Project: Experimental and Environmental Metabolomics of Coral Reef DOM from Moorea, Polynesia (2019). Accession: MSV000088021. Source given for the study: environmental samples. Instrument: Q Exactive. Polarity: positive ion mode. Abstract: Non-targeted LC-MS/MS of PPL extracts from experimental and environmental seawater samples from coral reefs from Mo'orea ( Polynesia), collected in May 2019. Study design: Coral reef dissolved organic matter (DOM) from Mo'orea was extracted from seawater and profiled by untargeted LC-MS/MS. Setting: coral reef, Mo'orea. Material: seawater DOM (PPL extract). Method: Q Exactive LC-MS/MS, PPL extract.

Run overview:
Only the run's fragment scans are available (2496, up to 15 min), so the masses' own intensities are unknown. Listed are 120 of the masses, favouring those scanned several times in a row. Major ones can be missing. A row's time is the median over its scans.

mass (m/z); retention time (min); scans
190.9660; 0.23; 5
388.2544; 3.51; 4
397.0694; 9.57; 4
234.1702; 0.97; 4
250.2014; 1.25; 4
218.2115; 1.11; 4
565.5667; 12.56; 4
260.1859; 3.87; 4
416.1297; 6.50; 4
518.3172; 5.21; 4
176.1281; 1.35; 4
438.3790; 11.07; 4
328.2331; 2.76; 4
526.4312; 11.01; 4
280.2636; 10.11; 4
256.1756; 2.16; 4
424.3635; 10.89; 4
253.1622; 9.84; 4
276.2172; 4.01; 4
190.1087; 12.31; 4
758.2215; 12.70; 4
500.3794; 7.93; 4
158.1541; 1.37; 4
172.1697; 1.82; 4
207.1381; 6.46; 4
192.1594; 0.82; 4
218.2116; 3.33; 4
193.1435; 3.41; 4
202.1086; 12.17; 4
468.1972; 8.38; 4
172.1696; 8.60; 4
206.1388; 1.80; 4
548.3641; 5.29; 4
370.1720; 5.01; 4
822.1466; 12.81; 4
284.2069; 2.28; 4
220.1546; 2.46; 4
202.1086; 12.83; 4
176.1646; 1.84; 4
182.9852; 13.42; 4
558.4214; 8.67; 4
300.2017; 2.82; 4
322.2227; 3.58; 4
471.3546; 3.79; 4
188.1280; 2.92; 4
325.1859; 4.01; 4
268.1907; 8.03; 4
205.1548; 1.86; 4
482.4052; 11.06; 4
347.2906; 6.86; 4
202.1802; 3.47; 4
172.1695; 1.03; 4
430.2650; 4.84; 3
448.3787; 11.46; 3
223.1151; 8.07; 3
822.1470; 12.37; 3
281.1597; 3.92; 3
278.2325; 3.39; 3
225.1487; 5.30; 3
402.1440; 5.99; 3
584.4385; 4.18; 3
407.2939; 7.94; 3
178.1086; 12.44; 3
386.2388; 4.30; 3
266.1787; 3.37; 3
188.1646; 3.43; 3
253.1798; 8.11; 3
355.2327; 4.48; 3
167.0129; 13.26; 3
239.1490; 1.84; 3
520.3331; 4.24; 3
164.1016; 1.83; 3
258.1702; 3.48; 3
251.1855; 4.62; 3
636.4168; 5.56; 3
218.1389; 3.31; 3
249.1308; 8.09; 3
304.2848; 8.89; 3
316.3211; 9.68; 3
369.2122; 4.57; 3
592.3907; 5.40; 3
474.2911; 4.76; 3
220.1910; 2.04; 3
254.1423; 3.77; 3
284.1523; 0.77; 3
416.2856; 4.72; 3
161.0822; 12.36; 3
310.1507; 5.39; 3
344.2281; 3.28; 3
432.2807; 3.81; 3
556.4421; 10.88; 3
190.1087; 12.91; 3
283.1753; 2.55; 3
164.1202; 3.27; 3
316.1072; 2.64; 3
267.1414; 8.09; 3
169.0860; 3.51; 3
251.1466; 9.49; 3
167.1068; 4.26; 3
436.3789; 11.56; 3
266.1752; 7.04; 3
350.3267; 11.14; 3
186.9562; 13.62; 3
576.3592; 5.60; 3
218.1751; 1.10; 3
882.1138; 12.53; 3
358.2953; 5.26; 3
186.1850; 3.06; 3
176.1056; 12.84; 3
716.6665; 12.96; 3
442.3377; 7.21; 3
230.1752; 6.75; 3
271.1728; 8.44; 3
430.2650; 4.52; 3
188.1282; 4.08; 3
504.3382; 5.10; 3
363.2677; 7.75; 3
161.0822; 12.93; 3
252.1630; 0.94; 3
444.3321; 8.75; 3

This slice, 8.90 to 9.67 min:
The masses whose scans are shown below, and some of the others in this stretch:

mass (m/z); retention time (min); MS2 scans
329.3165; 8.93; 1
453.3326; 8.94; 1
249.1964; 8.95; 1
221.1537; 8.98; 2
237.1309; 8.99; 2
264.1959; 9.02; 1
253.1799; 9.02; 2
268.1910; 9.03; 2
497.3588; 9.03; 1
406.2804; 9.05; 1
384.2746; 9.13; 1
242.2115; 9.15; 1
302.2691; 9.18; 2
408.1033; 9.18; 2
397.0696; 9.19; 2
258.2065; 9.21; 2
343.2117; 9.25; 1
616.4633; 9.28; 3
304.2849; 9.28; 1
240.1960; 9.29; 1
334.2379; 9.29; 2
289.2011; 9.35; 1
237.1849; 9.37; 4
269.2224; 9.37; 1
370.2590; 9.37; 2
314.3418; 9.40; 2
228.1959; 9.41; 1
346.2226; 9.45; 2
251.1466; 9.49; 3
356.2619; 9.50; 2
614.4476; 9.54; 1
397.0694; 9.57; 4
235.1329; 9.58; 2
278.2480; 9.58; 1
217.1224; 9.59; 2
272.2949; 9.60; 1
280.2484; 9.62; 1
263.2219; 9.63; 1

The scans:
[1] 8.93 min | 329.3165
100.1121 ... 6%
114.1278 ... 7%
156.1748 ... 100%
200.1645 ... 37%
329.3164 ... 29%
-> Fragments: 200.1645 C11H22NO2+, 156.1748 C10H22N+, 114.1278 C7H16N+, 100.1121 C6H14N+. C19H41N2O2+; most likely C19H40N2O2 as [M+H]+. No structure assigned. Confidence 0.96. Class: Carboxylic acids and derivatives.

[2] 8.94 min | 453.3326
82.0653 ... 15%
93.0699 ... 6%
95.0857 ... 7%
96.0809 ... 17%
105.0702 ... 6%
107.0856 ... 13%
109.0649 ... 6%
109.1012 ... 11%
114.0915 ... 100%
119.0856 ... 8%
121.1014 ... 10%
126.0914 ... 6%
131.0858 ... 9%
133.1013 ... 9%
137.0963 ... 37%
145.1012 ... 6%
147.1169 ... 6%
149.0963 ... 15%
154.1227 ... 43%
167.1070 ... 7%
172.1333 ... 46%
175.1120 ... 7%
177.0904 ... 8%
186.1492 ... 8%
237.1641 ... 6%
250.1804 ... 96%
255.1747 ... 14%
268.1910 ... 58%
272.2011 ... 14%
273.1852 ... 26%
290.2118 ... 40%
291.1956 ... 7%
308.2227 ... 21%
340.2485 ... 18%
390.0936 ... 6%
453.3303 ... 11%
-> Formula candidates: C25H45N2O5+, score 0.59. Assuming C25H45N2O5+: fragment formulas: 250.1804 C15H24NO2+, 114.0915 C6H12NO+. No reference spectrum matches.

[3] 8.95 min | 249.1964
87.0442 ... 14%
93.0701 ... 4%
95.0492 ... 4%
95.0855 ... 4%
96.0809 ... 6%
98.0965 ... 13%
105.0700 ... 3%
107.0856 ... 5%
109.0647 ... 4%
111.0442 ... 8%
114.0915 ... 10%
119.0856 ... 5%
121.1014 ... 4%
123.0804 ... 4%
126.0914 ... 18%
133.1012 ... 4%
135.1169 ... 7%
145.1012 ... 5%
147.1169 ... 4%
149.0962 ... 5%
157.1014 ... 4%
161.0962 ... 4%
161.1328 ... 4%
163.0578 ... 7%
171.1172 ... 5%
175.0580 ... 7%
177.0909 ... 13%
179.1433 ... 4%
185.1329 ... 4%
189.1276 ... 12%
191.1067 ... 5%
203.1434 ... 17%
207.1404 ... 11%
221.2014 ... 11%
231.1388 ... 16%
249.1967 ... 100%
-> The ion is C15H25N2O+. Another ion of the same compound would help confirm this. Confidence 0.92.

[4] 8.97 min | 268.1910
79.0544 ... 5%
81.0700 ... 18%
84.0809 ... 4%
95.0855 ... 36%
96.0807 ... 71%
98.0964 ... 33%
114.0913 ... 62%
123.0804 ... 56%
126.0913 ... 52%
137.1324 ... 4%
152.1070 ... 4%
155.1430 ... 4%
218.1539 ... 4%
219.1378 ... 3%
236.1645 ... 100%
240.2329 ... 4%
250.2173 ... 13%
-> Assigned product ions: 236.1645 C14H22NO2+, 126.0913 C7H12NO+, 123.0804 C8H11O+, 114.0913 C6H12NO+, 96.0807 C6H10N+, 95.0855 C7H11+. The ion is C15H26NO3+. Confidence 1.00.

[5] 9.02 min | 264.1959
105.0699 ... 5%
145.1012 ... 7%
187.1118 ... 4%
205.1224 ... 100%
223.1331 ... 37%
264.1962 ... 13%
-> Assigned ions: 205.1224 C13H17O2+, 145.1012 C11H13+, 105.0699 C8H9+. The ion is C16H26NO2+. Confidence 0.96.

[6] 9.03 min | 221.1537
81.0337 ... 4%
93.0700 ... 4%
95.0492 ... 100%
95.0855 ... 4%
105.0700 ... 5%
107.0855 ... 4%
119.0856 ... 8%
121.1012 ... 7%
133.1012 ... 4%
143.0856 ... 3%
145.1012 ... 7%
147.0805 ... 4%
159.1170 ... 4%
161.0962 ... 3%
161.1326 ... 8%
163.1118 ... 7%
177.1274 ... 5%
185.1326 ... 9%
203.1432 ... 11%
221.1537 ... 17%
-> Assigned product ions: 203.1432 C14H19O+, 95.0492 C6H7O+. The ion is C14H21O2+. Confidence 1.00.

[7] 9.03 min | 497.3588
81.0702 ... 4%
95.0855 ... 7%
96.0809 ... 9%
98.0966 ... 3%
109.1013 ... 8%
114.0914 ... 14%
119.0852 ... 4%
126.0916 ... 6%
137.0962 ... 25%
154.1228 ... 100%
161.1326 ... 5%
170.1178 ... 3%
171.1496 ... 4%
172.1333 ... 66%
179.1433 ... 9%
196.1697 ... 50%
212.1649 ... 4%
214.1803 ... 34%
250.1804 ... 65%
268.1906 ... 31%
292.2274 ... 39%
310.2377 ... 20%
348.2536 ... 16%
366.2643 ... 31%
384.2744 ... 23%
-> Fragment formulas: 172.1333 C9H18NO2+, 154.1228 C9H16NO+. Tentative composition C27H49N2O6+. Confidence 0.82.

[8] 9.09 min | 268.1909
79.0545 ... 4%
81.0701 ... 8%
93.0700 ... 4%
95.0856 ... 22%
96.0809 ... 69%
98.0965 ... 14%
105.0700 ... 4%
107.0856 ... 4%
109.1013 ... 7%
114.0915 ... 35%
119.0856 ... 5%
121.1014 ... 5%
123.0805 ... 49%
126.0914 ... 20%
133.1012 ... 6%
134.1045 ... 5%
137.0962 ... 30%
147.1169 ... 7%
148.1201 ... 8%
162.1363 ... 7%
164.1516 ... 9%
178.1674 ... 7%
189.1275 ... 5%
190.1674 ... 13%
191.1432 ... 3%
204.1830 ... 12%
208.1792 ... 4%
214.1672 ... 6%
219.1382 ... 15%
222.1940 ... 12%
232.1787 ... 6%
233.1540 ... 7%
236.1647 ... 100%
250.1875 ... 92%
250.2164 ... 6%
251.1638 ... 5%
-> Fragments: 236.1647 C14H22NO2+, 96.0809 C6H10N+. The ion is C15H26NO3+. Confidence 1.00.

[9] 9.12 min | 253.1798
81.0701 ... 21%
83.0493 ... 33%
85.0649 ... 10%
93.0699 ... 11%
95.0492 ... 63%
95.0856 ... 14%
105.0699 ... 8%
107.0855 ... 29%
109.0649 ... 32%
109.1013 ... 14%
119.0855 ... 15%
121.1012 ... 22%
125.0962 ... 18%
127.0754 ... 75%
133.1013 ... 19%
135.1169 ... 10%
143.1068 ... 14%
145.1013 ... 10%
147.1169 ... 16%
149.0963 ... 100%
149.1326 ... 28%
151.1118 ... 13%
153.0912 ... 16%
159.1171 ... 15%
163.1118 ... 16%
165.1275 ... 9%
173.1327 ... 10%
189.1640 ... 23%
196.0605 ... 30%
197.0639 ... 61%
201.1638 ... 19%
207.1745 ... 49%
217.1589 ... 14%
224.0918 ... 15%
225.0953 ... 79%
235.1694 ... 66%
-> Assigned product ions: 235.1694 C15H23O2+, 149.0963 C10H13O+, 127.0754 C7H11O2+, 95.0492 C6H7O+. The ion is C15H25O3+. Confidence 1.00.

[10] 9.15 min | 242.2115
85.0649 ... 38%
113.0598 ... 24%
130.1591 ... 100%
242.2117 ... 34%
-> Assigned ions: 130.1591 C8H20N+, 113.0598 C6H9O2+, 85.0649 C5H9O+. C14H28NO2+; most likely C14H27NO2 as [M+H]+. No structure assigned. Confidence 0.88.

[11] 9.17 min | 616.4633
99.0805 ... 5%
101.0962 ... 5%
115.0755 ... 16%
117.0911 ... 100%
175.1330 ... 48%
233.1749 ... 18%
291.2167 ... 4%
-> Peaks explained: 233.1749 C12H25O4+, 175.1330 C9H19O3+, 117.0911 C6H13O2+, 115.0755 C6H11O2+. [M+NH4]+ of C30H62O11: PPG (10), CC(O)COC(C)COC(C)COC(C)COC(C)COC(C)COC(C)COC(C)COC(C)COC(C)CO, or an isomer much like it. Confidence 0.95. Class: Organooxygen compounds.
Candidates for C30H62O11 [M+NH4]+, with the chance of each: PPG (10), CC(O)COC(C)COC(C)COC(C)COC(C)COC(C)COC(C)COC(C)COC(C)COC(C)CO (0.48); CC(O)COC(C)COC(C)COC(C)COC(C)COCC(C)OCC(C)OCC(C)OCC(C)OCC(C)O (0.10); other (0.42)

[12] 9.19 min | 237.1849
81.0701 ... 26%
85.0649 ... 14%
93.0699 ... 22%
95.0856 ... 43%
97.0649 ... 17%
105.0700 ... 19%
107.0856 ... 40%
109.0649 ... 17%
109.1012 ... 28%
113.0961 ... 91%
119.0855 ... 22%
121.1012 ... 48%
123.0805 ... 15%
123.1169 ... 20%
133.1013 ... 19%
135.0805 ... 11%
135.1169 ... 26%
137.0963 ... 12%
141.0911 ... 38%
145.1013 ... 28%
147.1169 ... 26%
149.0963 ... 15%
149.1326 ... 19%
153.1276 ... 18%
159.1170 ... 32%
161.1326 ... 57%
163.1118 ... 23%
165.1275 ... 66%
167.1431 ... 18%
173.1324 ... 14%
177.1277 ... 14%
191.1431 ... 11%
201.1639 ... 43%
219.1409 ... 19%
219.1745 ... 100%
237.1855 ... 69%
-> Assigned product ions: 219.1745 C15H23O+, 113.0961 C7H13O+. The ion is C15H25O2+. Confidence 1.00.

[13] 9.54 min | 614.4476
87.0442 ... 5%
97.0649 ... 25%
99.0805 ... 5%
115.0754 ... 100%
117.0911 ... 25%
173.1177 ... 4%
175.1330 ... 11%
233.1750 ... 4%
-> Assigned ions: 117.0911 C6H13O2+, 115.0754 C6H11O2+, 97.0649 C6H9O+. C30H64NO11+; most likely C30H60O11 as [M+NH4]+. No structure assigned. Confidence 0.95. Class: Organooxygen compounds.
Candidates for C30H60O11 [M+NH4]+, with the chance of each: CC(O)COC(C)COC(C)COC(C)COC(C)COC(C)COC(C)COC(C)COC(C)COCC1CO1 (in silico) (0.14); CC(CO)OCC(C)OCC(C)OCC(C)OCC(C)OCC(C)OCC(C)OCC(C)OCC(C)OCC1CO1 (in silico) (0.03); other (0.83)

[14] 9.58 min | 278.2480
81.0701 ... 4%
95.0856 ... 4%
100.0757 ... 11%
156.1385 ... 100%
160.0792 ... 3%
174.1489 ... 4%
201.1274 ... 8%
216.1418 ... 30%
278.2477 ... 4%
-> Tentatively the lipid FA 18:3 amide (C18H31NO, [M+H]+). Confidence 0.65.

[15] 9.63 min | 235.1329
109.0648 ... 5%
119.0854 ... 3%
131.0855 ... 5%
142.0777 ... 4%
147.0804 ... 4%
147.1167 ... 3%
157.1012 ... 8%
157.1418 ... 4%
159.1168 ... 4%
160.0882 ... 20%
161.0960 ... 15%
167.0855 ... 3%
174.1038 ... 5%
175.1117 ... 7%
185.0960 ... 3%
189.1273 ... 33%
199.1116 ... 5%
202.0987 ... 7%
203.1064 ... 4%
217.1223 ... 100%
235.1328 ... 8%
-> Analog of Atractylenolide II (C=C1CCCC2(C)CC3OC(=O)C(C)=C3CC12); mass difference +1.9793, +O -CH2. So [M+H]+ of C14H18O3. The link is tentative.

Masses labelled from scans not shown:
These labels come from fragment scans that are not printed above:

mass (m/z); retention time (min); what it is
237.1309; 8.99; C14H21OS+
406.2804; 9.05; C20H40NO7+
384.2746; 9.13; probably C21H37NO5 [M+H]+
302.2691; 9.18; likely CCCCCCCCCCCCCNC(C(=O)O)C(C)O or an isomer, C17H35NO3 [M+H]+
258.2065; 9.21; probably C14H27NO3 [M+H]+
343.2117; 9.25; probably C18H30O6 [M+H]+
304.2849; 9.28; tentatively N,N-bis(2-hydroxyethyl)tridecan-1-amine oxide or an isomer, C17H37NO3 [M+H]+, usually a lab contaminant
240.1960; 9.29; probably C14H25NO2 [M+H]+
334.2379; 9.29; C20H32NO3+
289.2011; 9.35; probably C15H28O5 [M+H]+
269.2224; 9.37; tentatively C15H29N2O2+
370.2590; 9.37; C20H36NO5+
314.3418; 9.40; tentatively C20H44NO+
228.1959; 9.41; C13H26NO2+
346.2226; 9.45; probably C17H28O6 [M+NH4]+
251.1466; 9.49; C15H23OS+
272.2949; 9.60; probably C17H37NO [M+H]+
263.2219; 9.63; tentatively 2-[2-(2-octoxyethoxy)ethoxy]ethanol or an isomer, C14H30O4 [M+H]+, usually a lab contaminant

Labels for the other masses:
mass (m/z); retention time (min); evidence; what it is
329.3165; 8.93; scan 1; probably C19H40N2O2 [M+H]+
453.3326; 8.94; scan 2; unlabelled
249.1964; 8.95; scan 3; probably C15H25N2O+
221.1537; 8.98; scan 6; C14H21O2+
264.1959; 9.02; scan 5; C16H26NO2+
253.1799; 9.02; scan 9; C15H25O3+
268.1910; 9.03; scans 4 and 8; C15H26NO3+
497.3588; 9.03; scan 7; tentatively C27H49N2O6+
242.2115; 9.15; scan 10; probably C14H27NO2 [M+H]+
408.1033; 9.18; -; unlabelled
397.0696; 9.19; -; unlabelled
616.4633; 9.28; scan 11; PPG (10) or an isomer, C30H62O11 [M+NH4]+, usually a lab contaminant
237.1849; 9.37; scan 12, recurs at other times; C15H25O2+ (perhaps background, or a peak's tail)
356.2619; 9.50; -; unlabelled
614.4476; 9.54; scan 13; probably C30H60O11 [M+NH4]+
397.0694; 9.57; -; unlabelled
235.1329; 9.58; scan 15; probably C14H18O3 [M+H]+
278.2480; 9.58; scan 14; tentatively FA 18:3 amide, C18H31NO [M+H]+
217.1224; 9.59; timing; probably [M+H-H2O]+ of the molecule that gives 235.1329 (C14H18O3)
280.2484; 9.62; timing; probably [M+NH4]+ of the molecule that gives 263.2219 (tentatively 2-[2-(2-octoxyethoxy)ethoxy]ethanol or an isomer), usually a lab contaminant

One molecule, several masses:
- At 9.58 min, 2 masses probably come from one molecule, C14H18O3: 235.1329 [M+H]+ and 217.1224 [M+H-H2O]+.
- At 9.63 min, 2 masses probably come from one molecule, tentatively 2-[2-(2-octoxyethoxy)ethoxy]ethanol or an isomer (C14H30O4), usually a lab contaminant: 263.2219 [M+H]+ and 280.2484 [M+NH4]+.